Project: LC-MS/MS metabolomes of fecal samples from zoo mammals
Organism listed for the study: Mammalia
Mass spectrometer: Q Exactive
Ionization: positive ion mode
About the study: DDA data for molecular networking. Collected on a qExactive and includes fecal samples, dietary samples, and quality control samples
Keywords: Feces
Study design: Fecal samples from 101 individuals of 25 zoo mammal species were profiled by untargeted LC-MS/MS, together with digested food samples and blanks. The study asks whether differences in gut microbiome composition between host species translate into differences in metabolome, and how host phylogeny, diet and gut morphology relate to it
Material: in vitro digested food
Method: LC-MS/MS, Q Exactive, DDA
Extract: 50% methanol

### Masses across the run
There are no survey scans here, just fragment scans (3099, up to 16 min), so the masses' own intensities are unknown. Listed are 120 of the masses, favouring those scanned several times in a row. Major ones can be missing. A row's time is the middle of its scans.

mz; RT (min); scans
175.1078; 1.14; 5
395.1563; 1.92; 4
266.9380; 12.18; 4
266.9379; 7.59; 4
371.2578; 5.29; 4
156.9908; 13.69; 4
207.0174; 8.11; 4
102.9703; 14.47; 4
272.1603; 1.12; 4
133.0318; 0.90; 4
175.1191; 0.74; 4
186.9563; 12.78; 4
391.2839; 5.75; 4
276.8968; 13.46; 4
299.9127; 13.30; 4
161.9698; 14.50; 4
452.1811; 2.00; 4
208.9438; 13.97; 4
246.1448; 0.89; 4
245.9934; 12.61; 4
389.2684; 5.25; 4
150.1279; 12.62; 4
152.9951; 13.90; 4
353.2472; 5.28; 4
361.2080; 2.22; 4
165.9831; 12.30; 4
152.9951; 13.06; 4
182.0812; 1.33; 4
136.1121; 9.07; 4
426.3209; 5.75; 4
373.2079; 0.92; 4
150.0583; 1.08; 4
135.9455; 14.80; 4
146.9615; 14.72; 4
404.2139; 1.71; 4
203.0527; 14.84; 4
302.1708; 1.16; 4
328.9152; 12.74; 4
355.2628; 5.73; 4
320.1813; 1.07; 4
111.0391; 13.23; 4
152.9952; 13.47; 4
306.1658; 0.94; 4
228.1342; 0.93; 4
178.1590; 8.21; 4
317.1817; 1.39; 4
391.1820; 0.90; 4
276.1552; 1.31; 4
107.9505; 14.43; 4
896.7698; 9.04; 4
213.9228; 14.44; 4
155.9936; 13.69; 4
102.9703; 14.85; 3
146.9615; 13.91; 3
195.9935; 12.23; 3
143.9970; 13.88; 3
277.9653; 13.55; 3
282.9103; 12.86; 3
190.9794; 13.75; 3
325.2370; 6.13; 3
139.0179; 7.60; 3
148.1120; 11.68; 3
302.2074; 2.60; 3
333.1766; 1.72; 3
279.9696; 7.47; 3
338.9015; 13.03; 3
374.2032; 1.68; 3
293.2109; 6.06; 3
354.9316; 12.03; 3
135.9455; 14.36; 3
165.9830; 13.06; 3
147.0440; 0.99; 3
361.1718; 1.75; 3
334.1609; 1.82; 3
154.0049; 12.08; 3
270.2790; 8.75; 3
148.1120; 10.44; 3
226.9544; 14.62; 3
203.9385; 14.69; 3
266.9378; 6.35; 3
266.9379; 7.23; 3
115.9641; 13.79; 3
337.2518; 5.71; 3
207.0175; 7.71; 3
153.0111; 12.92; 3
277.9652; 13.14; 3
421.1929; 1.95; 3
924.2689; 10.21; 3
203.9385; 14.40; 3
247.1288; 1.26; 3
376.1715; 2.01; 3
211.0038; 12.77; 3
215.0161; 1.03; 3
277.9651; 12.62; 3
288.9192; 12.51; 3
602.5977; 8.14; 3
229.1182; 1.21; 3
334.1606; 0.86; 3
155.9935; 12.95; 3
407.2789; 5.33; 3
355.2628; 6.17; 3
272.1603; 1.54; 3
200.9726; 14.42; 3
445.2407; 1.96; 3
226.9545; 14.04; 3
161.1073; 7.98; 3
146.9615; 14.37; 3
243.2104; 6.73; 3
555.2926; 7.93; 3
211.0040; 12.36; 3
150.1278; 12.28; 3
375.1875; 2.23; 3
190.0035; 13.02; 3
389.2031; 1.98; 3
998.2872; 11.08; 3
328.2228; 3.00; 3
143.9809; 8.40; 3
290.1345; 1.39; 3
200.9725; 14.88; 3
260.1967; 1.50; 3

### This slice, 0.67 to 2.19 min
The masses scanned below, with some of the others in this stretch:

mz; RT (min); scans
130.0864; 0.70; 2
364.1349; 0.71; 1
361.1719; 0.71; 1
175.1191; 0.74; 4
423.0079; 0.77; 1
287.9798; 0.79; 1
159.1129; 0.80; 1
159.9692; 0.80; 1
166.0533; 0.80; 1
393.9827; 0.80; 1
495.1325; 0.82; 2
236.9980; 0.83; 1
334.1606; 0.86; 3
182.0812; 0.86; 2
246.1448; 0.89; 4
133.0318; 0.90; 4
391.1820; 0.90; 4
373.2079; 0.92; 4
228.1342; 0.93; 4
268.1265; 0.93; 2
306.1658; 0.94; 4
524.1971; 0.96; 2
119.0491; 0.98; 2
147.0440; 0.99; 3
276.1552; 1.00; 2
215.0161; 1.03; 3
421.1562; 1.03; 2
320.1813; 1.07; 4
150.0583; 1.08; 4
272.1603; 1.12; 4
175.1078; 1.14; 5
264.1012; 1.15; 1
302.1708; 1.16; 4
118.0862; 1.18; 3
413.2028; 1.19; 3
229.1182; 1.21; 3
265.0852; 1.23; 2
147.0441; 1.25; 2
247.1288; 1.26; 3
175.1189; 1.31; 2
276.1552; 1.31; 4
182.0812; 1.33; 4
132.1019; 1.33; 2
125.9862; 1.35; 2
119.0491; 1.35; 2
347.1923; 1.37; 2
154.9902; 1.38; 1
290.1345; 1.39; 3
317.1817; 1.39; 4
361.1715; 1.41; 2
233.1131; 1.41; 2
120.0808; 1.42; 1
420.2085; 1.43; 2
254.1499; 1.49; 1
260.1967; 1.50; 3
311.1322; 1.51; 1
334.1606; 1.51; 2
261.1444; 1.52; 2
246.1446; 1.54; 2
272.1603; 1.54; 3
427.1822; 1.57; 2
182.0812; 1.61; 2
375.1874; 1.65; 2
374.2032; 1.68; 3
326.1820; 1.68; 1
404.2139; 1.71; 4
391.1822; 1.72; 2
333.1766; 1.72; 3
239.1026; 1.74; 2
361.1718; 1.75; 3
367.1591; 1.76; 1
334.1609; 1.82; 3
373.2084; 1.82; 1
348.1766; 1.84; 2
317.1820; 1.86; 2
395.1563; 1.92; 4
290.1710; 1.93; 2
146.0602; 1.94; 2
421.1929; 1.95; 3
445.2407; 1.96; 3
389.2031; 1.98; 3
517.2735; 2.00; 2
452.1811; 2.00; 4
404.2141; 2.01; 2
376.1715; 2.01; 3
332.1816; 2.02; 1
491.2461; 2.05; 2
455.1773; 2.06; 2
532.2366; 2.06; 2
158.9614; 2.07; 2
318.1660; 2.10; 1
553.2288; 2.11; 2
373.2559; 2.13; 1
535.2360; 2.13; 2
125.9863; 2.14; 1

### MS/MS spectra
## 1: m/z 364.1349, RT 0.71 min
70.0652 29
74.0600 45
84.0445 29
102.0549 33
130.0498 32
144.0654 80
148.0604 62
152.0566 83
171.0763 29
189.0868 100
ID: [M+H]+ of C13H21N3O9; a weak lead is Asp-Thr-Glu, CC(O)C(NC(=O)C(N)CC(=O)O)C(=O)NC(CCC(=O)O)C(=O)O or something close to it.
Structure candidates for C13H21N3O9 [M+H]+, most likely first: 0.19 Asp-Thr-Glu, CC(O)C(NC(=O)C(N)CC(=O)O)C(=O)NC(CCC(=O)O)C(=O)O; 0.05 Ser-Glu-Glu, NC(CO)C(=O)NC(CCC(=O)O)C(=O)NC(CCC(=O)O)C(=O)O; 0.76 something else
Assigned peaks: 70.0652 = C4H8N+; 74.0600 = C3H8NO+; 84.0445 = C4H6NO+; 102.0549 = C4H8NO2+; 130.0498 = C5H8NO3+; 144.0654 = C6H10NO3+; 148.0604 = C5H10NO4+; 171.0763 = C7H11N2O3+; 189.0868 = C7H13N2O4+

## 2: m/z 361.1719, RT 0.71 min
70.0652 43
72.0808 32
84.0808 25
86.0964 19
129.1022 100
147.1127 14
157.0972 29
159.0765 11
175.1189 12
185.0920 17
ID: Likely formula C14H24N4O7 ([M+H]+, ion C14H25N4O7+). Class: Polypeptides.
Assigned peaks: 70.0652 = C4H8N+; 72.0808 = C4H10N+; 84.0808 = C5H10N+; 86.0964 = C5H12N+; 129.1022 = C6H13N2O+; 147.1127 = C6H15N2O2+; 157.0972 = C7H13N2O2+; 159.0765 = C6H11N2O3+; 175.1189 = C6H15N4O2+; 185.0920 = C8H13N2O3+

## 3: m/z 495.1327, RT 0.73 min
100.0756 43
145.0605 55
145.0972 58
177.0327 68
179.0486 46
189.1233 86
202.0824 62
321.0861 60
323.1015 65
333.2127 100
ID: Tentative composition C16H27N6O8S2+. A better scan would help confirm this.
Assigned peaks: 100.0756 = C5H10NO+; 145.0605 = C5H9N2O3+; 145.0972 = C6H13N2O2+; 189.1233 = C8H17N2O3+; 202.0824 = C7H12N3O4+; 321.0861 = C10H17N4O6S+; 323.1015 = C10H19N4O6S+

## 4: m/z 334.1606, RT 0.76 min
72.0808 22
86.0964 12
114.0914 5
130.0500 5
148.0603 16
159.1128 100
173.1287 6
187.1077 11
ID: [M+H]+ of C13H23N3O7; a weak lead is Ser-Val-Glu, CC(C)C(NC(=O)C(N)CO)C(=O)NC(CCC(=O)O)C(=O)O or something close to it. Class: Polypeptides.
Assigned peaks: 72.0808 = C4H10N+; 86.0964 = C5H12N+; 114.0914 = C6H12NO+; 130.0500 = C5H8NO3+; 148.0603 = C5H10NO4+; 159.1128 = C7H15N2O2+; 173.1287 = C8H17N2O2+; 187.1077 = C8H15N2O3+

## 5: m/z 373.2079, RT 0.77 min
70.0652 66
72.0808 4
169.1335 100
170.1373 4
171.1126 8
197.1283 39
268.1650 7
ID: Likely formula C16H28N4O6 ([M+H]+, ion C16H29N4O6+). Class: Polypeptides.
Structure candidates for C16H28N4O6 [M+H]+, most likely first: 0.22 CC(NC(=O)C(NC(=O)C1CCCN1)C(C)C)C(=O)NC(CO)C(=O)O (in silico); 0.78 something else
Assigned peaks: 70.0652 = C4H8N+; 72.0808 = C4H10N+; 169.1335 = C9H17N2O+; 171.1126 = C8H15N2O2+; 197.1283 = C10H17N2O2+; 268.1650 = C13H22N3O3+

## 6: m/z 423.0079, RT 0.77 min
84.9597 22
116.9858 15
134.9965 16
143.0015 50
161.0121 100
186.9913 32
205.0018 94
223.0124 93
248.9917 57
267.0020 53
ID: Reads as metal adduct ion.

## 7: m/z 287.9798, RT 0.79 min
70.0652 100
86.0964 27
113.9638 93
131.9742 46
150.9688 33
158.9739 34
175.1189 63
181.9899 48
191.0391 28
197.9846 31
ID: Reads as iron adduct ion (FeC8H10NO7+).

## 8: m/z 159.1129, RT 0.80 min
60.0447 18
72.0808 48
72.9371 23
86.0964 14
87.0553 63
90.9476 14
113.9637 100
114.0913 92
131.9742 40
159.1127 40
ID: Tentative composition C7H15N2O2+.
Assigned peaks: 60.0447 = C2H6NO+ (loss of C5H9NO); 72.0808 = C4H10N+ (loss of C3H5NO2); 86.0964 = C5H12N+ (loss of C2H3NO2); 87.0553 = C3H7N2O+ (loss of C4H8O); 114.0913 = C6H12NO+ (loss of CH3NO); 159.1127 = C7H15N2O2+ precursor

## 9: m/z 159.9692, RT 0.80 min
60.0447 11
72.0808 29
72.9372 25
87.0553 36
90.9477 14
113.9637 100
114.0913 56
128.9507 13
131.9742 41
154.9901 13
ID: Reads as inorganic or metal-containing ion.

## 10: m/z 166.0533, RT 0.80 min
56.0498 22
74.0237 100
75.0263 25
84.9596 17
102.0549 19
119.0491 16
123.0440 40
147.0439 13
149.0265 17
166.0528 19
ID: [M+H]+ of C5H11NO3S, probably Methionine sulfoxide, C[S+]([O-])CCC(N)C(=O)O. Class: Carboxylic acids and derivatives.
Structure candidates for C5H11NO3S [M+H]+, most likely first: 0.76 Methionine sulfoxide, C[S+]([O-])CCC(N)C(=O)O; 0.24 something else
Assigned peaks: 56.0498 = C3H6N+; 74.0237 = C2H4NO2+ (loss of C3H8OS); 102.0549 = C4H8NO2+ (piece *CCC(N)C(=O)O); 149.0265 = C5H9O3S+ (loss of NH3); 166.0528 = C5H12NO3S+ precursor

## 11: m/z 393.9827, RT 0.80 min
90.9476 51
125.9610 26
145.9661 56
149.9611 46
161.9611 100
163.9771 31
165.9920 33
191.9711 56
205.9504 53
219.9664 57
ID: Reads as inorganic or metal-containing ion.

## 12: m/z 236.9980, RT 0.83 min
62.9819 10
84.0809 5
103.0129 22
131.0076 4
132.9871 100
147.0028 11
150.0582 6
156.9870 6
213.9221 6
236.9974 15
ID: Reads as inorganic or metal-containing ion. A better scan would help confirm this.

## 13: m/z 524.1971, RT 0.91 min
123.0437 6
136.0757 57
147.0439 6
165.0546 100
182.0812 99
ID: Level 4: C21H34NO14+.
Assigned peaks: 123.0437 = C7H7O2+; 147.0439 = C9H7O2+; 165.0546 = C9H9O3+; 182.0812 = C9H12NO3+

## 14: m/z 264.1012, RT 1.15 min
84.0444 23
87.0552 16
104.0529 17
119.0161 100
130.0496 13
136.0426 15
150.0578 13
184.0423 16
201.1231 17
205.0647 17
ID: Tentative composition C9H18N3O4S+. Class: Carboxylic acids and derivatives.
Structure candidates for C9H17N3O4S [M+H]+, most likely first: 0.19 Asn-Met, CSCCC(NC(=O)C(N)CC(N)=O)C(=O)O; 0.09 methionylasparagine, CSCCC(N)C(=O)NC(CC(N)=O)C(=O)O; 0.72 something else
Assigned peaks: 84.0444 = C4H6NO+; 87.0552 = C3H7N2O+; 104.0529 = C4H10NS+; 119.0161 = C4H7O2S+; 130.0496 = C5H8NO3+; 136.0426 = C4H10NO2S+; 150.0578 = C5H12NO2S+; 184.0423 = C8H10NO2S+; 201.1231 = C9H17N2O3+ (loss of HNOS); 205.0647 = C7H13N2O3S+ (loss of C2H5NO)

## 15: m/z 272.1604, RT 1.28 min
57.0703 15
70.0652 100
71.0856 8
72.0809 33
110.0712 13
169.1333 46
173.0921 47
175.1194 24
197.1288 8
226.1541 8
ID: Likely formula C12H21N3O4 ([M+H]+, ion C12H22N3O4+). Class: Carboxylic acids and derivatives. A better scan would help confirm this.
Structure candidates for C12H21N3O4 [M+H]+, most likely first: 0.41 Val-Pro-Gly, CC(C)C(N)C(=O)N1CCCC1C(=O)NCC(=O)O; 0.59 something else
Assigned peaks: 57.0703 = C4H9+; 70.0652 = C4H8N+; 71.0856 = C5H11+; 72.0809 = C4H10N+; 110.0712 = C5H8N3+; 169.1333 = C9H17N2O+; 173.0921 = C7H13N2O3+ (loss of C5H9NO); 197.1288 = C10H17N2O2+ (loss of C2H5NO2); 226.1541 = C11H20N3O2+ (loss of CH2O2)

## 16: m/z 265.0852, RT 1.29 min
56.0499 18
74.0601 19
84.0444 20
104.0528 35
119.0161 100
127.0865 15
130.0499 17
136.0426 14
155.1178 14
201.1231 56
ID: Likely Glutamyl-S-methylcysteine, CSCC(NC(=O)CCC(N)C(=O)O)C(=O)O or a close isomer (C9H16N2O5S, [M+H]+). Class: Carboxylic acids and derivatives.
Structure candidates for C9H16N2O5S [M+H]+, most likely first: 0.40 Glutamyl-S-methylcysteine, CSCC(NC(=O)CCC(N)C(=O)O)C(=O)O; 0.60 something else
Assigned peaks: 56.0499 = C3H6N+; 74.0601 = C3H8NO+; 84.0444 = C4H6NO+; 104.0528 = C4H10NS+; 119.0161 = C4H7O2S+; 127.0865 = C6H11N2O+; 130.0499 = C5H8NO3+; 136.0426 = C4H10NO2S+; 155.1178 = C8H15N2O+; 201.1231 = C9H17N2O3+ (loss of O2S)

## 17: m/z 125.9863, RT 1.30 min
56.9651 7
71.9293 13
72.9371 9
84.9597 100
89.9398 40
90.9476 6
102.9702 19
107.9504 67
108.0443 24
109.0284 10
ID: Reads as inorganic or metal-containing ion.

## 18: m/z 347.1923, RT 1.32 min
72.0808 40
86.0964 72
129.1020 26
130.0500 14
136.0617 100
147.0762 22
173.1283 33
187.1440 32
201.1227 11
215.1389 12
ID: Likely formula C14H26N4O6 ([M+H]+, ion C14H27N4O6+).
Assigned peaks: 72.0808 = C4H10N+; 86.0964 = C5H12N+; 129.1020 = C6H13N2O+; 130.0500 = C5H8NO3+; 147.0762 = C5H11N2O3+; 173.1283 = C8H17N2O2+; 187.1440 = C9H19N2O2+; 201.1227 = C9H17N2O3+; 215.1389 = C10H19N2O3+

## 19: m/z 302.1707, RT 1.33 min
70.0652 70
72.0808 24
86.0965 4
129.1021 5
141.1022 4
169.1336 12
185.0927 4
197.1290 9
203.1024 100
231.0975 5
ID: [M+H]+ of C13H23N3O5; a weak lead is Val-Pro-Ser, CC(C)C(N)C(=O)N1CCCC1C(=O)NC(CO)C(=O)O or something close to it. Class: Polypeptides.
Assigned peaks: 70.0652 = C4H8N+; 72.0808 = C4H10N+; 86.0965 = C5H12N+; 129.1021 = C6H13N2O+; 141.1022 = C7H13N2O+; 169.1336 = C9H17N2O+; 185.0927 = C8H13N2O3+; 197.1290 = C10H17N2O2+; 203.1024 = C8H15N2O4+ (loss of C5H9NO); 231.0975 = C9H15N2O5+ (loss of C4H9N)

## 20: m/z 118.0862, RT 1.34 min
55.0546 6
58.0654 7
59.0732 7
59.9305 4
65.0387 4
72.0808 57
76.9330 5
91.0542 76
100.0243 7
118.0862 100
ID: Ion formula C5H12NO2+; adduct and structure open. A better scan would help confirm this.

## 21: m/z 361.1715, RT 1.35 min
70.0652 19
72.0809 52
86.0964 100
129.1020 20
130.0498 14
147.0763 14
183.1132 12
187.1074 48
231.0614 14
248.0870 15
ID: Likely formula C14H24N4O7 ([M+H]+, ion C14H25N4O7+). Class: Polypeptides.
Structure candidates for C14H24N4O7 [M+H]+, most likely first: 0.11 Leu-Asn-Asp, CC(C)CC(N)C(=O)NC(CC(N)=O)C(=O)NC(CC(=O)O)C(=O)O; 0.06 Ile-Asn-Asp, CCC(C)C(N)C(=O)NC(CC(N)=O)C(=O)NC(CC(=O)O)C(=O)O; 0.83 something else
Assigned peaks: 70.0652 = C4H8N+; 72.0809 = C4H10N+; 86.0964 = C5H12N+; 129.1020 = C6H13N2O+; 130.0498 = C5H8NO3+; 147.0763 = C5H11N2O3+; 183.1132 = C9H15N2O2+; 187.1074 = C8H15N2O3+; 231.0614 = C8H11N2O6+; 248.0870 = C8H14N3O6+

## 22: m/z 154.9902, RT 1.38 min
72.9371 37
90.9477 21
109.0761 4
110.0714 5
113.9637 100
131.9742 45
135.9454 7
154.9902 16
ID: Reads as inorganic or metal-containing ion.

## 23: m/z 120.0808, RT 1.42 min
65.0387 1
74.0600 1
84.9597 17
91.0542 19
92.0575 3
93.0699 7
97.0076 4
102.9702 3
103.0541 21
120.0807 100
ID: Ion formula C8H10N+; adduct and structure open. A better scan would help confirm this.
Assigned peaks: 65.0387 = C5H5+ (loss of C3H5N); 91.0542 = C7H7+ (loss of CH3N); 93.0699 = C7H9+ (loss of HCN); 103.0541 = C8H7+ (loss of NH3); 120.0807 = C8H10N+ precursor

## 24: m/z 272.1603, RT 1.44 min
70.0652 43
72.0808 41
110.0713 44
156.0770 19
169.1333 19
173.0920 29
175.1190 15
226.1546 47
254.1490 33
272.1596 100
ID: Likely formula C12H21N3O4 ([M+H]+, ion C12H22N3O4+).
Assigned peaks: 70.0652 = C4H8N+; 72.0808 = C4H10N+; 110.0713 = C5H8N3+; 156.0770 = C6H10N3O2+; 169.1333 = C9H17N2O+; 173.0920 = C7H13N2O3+ (loss of C5H9NO); 226.1546 = C11H20N3O2+ (loss of CH2O2); 254.1490 = C12H20N3O3+ (loss of H2O); 272.1596 = C12H22N3O4+ precursor

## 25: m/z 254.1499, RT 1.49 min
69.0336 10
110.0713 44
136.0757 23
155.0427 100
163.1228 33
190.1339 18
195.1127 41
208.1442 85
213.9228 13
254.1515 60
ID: Comes out with scan 24, and the two masses fit one molecule, C12H21N3O4, as [M+H]+ there and [M+H-H2O]+ here. From this scan alone: Neutral losses: CH2O2 to 208.1442, CH2O2 + H2O to 190.1339. Low-mass fragments fit 163.1228 C10H15N2+, 136.0757 C8H10NO+, 110.0713 C5H8N3+, 69.0336 C4H5O+. Often a marker: 136.0757 (tyrosine immonium), 110.0713 (histidine immonium); isomers are possible.

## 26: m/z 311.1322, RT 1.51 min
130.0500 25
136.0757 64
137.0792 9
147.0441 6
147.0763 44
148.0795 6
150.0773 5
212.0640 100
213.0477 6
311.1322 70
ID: Likely formula C11H20N4O5 ([M+Na]+, ion C11H20N4NaO5+).
Assigned peaks: 130.0500 = C5H8NO3+; 136.0757 = C8H10NO+; 147.0441 = C9H7O2+; 147.0763 = C5H11N2O3+; 212.0640 = C6H11N3NaO4+ (loss of C5H9NO); 213.0477 = C6H10N2NaO5+ (loss of C5H10N2); 311.1322 = C11H20N4NaO5+ precursor

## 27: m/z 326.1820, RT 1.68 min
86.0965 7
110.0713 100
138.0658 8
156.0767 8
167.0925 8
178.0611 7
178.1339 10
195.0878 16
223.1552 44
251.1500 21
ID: Likely formula C14H23N5O4 ([M+H]+, ion C14H24N5O4+).
Assigned peaks: 86.0965 = C5H12N+; 110.0713 = C5H8N3+; 138.0658 = C6H8N3O+; 156.0767 = C6H10N3O2+; 167.0925 = C7H11N4O+; 178.0611 = C8H8N3O2+; 178.1339 = C10H16N3+; 195.0878 = C8H11N4O2+; 223.1552 = C11H19N4O+; 251.1500 = C12H19N4O2+ (loss of C2H5NO2)

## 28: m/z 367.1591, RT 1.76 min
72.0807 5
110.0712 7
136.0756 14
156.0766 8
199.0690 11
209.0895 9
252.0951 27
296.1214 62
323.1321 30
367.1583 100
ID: Likely formula C14H24N4O6 ([M+Na]+, ion C14H24N4NaO6+). Class: Polypeptides.
Structure candidates for C14H24N4O6 [M+Na]+, most likely first: 0.08 CC(NC(=O)C1CCCN1C(=O)C(NC(=O)CN)C(C)O)C(=O)O (in silico); 0.05 CC(NC(=O)C1CCCN1C(=O)CNC(=O)C(N)C(C)O)C(=O)O (in silico); 0.87 something else
Assigned peaks: 72.0807 = C4H10N+; 110.0712 = C5H8N3+; 136.0756 = C8H10NO+; 156.0766 = C6H10N3O2+; 199.0690 = C6H12N2NaO4+; 209.0895 = C8H14N2NaO3+; 252.0951 = C9H15N3NaO4+; 296.1214 = C11H19N3NaO5+ (loss of C3H5NO); 323.1321 = C12H20N4NaO5+ (loss of C2H4O); 367.1583 = C14H24N4NaO6+ precursor

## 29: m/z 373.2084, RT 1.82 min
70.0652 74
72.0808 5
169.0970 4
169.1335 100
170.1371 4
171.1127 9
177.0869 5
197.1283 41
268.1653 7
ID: Likely formula C16H28N4O6 ([M+H]+, ion C16H29N4O6+). Class: Polypeptides.
Structure candidates for C16H28N4O6 [M+H]+, most likely first: 0.22 CC(NC(=O)C(NC(=O)C1CCCN1)C(C)C)C(=O)NC(CO)C(=O)O (in silico); 0.78 something else
Assigned peaks: 70.0652 = C4H8N+; 72.0808 = C4H10N+; 169.0970 = C8H13N2O2+; 169.1335 = C9H17N2O+; 171.1127 = C8H15N2O2+; 177.0869 = C6H13N2O4+; 197.1283 = C10H17N2O2+; 268.1653 = C13H22N3O3+

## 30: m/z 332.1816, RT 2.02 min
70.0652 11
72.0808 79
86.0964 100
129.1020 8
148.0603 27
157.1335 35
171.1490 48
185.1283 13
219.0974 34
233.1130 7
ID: Likely formula C14H25N3O6 ([M+H]+, ion C14H26N3O6+).
Structure candidates for C14H25N3O6 [M+H]+, most likely first: 0.16 Val-Val-Asp, CC(C)C(N)C(=O)NC(C(=O)NC(CC(=O)O)C(=O)O)C(C)C; 0.84 something else
Assigned peaks: 70.0652 = C4H8N+; 72.0808 = C4H10N+; 86.0964 = C5H12N+; 129.1020 = C6H13N2O+; 148.0603 = C5H10NO4+; 157.1335 = C8H17N2O+; 171.1490 = C9H19N2O+; 185.1283 = C9H17N2O2+; 219.0974 = C8H15N2O5+; 233.1130 = C9H17N2O5+ (loss of C5H9NO)

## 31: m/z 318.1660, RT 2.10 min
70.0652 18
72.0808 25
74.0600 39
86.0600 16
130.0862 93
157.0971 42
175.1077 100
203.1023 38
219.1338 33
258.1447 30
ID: Tentative composition C13H24N3O6+.
Structure candidates for C13H23N3O6 [M+H]+, most likely first: 0.15 Thr-Thr-Pro, CC(O)C(N)C(=O)NC(C(=O)N1CCCC1C(=O)O)C(C)O; 0.85 something else
Assigned peaks: 70.0652 = C4H8N+; 72.0808 = C4H10N+; 74.0600 = C3H8NO+; 86.0600 = C4H8NO+; 130.0862 = C6H12NO2+; 157.0971 = C7H13N2O2+; 175.1077 = C7H15N2O3+; 203.1023 = C8H15N2O4+; 219.1338 = C9H19N2O4+ (loss of C4H5NO2); 258.1447 = C11H20N3O4+ (loss of C2H4O2)

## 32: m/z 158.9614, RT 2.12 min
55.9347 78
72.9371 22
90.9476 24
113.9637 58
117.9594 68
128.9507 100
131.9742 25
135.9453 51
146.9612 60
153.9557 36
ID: Reads as salt cluster ion.

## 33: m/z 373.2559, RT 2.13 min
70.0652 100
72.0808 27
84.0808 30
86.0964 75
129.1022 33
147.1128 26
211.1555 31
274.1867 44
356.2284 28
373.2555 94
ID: Likely formula C16H32N6O4 ([M+H]+, ion C16H33N6O4+).
Structure candidates for C16H32N6O4 [M+H]+, most likely first: 0.41 Arg-Val-Val, CC(C)C(NC(=O)C(NC(=O)C(N)CCCN=C(N)N)C(C)C)C(=O)O; 0.59 something else
Assigned peaks: 70.0652 = C4H8N+; 72.0808 = C4H10N+; 84.0808 = C5H10N+; 86.0964 = C5H12N+; 129.1022 = C6H13N2O+; 147.1128 = C6H15N2O2+; 211.1555 = C10H19N4O+; 274.1867 = C11H24N5O3+ (loss of C5H9NO); 356.2284 = C16H30N5O4+ (loss of NH3); 373.2555 = C16H33N6O4+ precursor

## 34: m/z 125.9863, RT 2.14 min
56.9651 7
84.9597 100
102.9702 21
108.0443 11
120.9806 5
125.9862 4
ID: Reads as calcium adduct ion (CaC3H4NO2+).

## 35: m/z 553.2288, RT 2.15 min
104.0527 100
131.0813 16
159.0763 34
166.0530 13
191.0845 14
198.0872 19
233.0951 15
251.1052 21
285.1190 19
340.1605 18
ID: Likely formula C20H36N6O10S ([M+H]+, ion C20H37N6O10S+).
Assigned peaks: 104.0527 = C4H10NS+; 131.0813 = C5H11N2O2+; 159.0763 = C6H11N2O3+; 166.0530 = C5H12NO3S+; 198.0872 = C8H12N3O3+; 285.1190 = C11H17N4O5+

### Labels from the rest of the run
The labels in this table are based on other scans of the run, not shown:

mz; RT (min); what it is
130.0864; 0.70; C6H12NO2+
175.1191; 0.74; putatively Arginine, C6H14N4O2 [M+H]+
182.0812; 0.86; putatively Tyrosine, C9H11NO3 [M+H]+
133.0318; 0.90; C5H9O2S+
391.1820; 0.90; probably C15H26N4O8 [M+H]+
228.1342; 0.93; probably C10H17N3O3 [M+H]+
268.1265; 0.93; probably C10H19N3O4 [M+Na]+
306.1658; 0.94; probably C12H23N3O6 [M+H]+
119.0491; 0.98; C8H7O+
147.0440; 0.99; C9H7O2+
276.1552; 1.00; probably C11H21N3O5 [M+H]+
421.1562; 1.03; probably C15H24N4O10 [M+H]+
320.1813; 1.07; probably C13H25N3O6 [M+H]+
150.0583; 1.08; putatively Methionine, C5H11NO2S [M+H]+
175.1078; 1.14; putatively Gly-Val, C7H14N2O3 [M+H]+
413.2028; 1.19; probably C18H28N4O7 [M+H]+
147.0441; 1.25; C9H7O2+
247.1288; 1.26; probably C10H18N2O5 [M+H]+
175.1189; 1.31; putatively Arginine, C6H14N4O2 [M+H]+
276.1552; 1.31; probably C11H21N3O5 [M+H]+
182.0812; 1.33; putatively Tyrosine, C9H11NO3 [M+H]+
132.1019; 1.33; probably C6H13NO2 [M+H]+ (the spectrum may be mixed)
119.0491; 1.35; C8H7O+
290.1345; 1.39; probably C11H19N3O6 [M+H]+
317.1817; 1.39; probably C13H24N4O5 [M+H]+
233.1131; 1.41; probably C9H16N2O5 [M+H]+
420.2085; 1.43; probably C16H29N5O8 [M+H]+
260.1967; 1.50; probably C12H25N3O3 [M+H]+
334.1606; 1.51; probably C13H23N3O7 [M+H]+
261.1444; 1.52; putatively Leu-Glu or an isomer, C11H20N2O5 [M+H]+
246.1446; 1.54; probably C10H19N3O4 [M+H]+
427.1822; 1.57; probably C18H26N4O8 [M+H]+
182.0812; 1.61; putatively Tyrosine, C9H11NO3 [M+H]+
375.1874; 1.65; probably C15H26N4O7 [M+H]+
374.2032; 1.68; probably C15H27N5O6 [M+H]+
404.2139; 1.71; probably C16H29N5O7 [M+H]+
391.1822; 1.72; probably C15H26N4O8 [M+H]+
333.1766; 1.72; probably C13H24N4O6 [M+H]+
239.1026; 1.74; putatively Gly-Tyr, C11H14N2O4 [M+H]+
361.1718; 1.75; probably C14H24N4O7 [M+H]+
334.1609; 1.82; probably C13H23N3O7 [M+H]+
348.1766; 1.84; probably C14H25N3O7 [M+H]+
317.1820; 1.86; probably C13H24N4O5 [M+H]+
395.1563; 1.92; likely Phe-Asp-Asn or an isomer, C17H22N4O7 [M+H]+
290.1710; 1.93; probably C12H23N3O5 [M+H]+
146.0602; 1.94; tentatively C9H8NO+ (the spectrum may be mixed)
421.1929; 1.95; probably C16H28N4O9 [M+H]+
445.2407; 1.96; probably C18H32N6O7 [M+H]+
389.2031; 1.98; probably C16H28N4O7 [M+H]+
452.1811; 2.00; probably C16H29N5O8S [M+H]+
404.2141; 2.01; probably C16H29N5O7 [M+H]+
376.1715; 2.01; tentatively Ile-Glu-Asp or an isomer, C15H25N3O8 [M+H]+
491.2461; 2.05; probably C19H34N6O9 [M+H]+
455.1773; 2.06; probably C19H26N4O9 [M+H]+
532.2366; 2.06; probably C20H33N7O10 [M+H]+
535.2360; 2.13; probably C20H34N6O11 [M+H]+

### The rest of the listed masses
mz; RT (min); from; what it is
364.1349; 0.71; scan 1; tentatively Asp-Thr-Glu or an isomer, C13H21N3O9 [M+H]+
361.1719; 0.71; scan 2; probably C14H24N4O7 [M+H]+
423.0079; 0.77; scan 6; probably a metal adduct ion
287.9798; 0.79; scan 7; probably an iron adduct ion
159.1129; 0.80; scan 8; tentatively C7H15N2O2+
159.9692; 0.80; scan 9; probably an inorganic or metal-containing ion
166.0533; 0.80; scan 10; likely Methionine sulfoxide, C5H11NO3S [M+H]+
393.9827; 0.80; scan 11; probably an inorganic or metal-containing ion
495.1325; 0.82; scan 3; tentatively C16H27N6O8S2+
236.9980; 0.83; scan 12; probably an inorganic or metal-containing ion
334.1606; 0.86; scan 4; tentatively Ser-Val-Glu or an isomer, C13H23N3O7 [M+H]+
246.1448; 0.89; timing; probably [M+H]+ of the molecule that gives 268.1265 (C10H19N3O4)
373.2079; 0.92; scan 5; probably C16H28N4O6 [M+H]+
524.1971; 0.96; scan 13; C21H34NO14+
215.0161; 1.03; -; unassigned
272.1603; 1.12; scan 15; probably C12H21N3O4 [M+H]+
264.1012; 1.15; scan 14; tentatively C9H18N3O4S+
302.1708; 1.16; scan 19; tentatively Val-Pro-Ser or an isomer, C13H23N3O5 [M+H]+
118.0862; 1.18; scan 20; probably C5H12NO2+
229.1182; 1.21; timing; probably [M+H-H2O]+ of the molecule that gives 247.1288 (C10H18N2O5)
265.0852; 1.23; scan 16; likely Glutamyl-S-methylcysteine or an isomer, C9H16N2O5S [M+H]+
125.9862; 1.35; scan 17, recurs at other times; probably an inorganic or metal-containing ion (perhaps background, or a peak's tail)
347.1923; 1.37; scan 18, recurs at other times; probably C14H26N4O6 [M+H]+ (perhaps background, or a peak's tail)
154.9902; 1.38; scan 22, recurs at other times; probably an inorganic or metal-containing ion (perhaps background, or a peak's tail)
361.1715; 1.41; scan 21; probably C14H24N4O7 [M+H]+
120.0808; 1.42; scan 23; probably C8H10N+
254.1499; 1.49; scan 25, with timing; probably [M+H-H2O]+ of the molecule that gives 272.1603 (C12H21N3O4)
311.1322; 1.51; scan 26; probably C11H20N4O5 [M+Na]+
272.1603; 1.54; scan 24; probably C12H21N3O4 [M+H]+
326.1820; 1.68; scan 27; probably C14H23N5O4 [M+H]+
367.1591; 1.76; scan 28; probably C14H24N4O6 [M+Na]+
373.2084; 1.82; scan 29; probably C16H28N4O6 [M+H]+
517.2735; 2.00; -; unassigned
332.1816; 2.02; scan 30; probably C14H25N3O6 [M+H]+
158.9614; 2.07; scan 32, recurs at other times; probably a salt cluster ion (perhaps background, or a peak's tail)
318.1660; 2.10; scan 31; tentatively C13H24N3O6+
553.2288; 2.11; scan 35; probably C20H36N6O10S [M+H]+
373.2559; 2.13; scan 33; probably C16H32N6O4 [M+H]+
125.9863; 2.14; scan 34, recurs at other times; probably a calcium adduct ion (perhaps background, or a peak's tail)

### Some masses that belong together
- At 0.93 min, 2 masses probably come from one molecule, C10H19N3O4: 268.1265 [M+Na]+ and 246.1448 [M+H]+.
- At 1.26 min, 2 masses probably come from one molecule, C10H18N2O5: 247.1288 [M+H]+ and 229.1182 [M+H-H2O]+.
- At 1.54 min, 2 masses probably come from one molecule, C12H21N3O4: 272.1603 [M+H]+ and 254.1499 [M+H-H2O]+.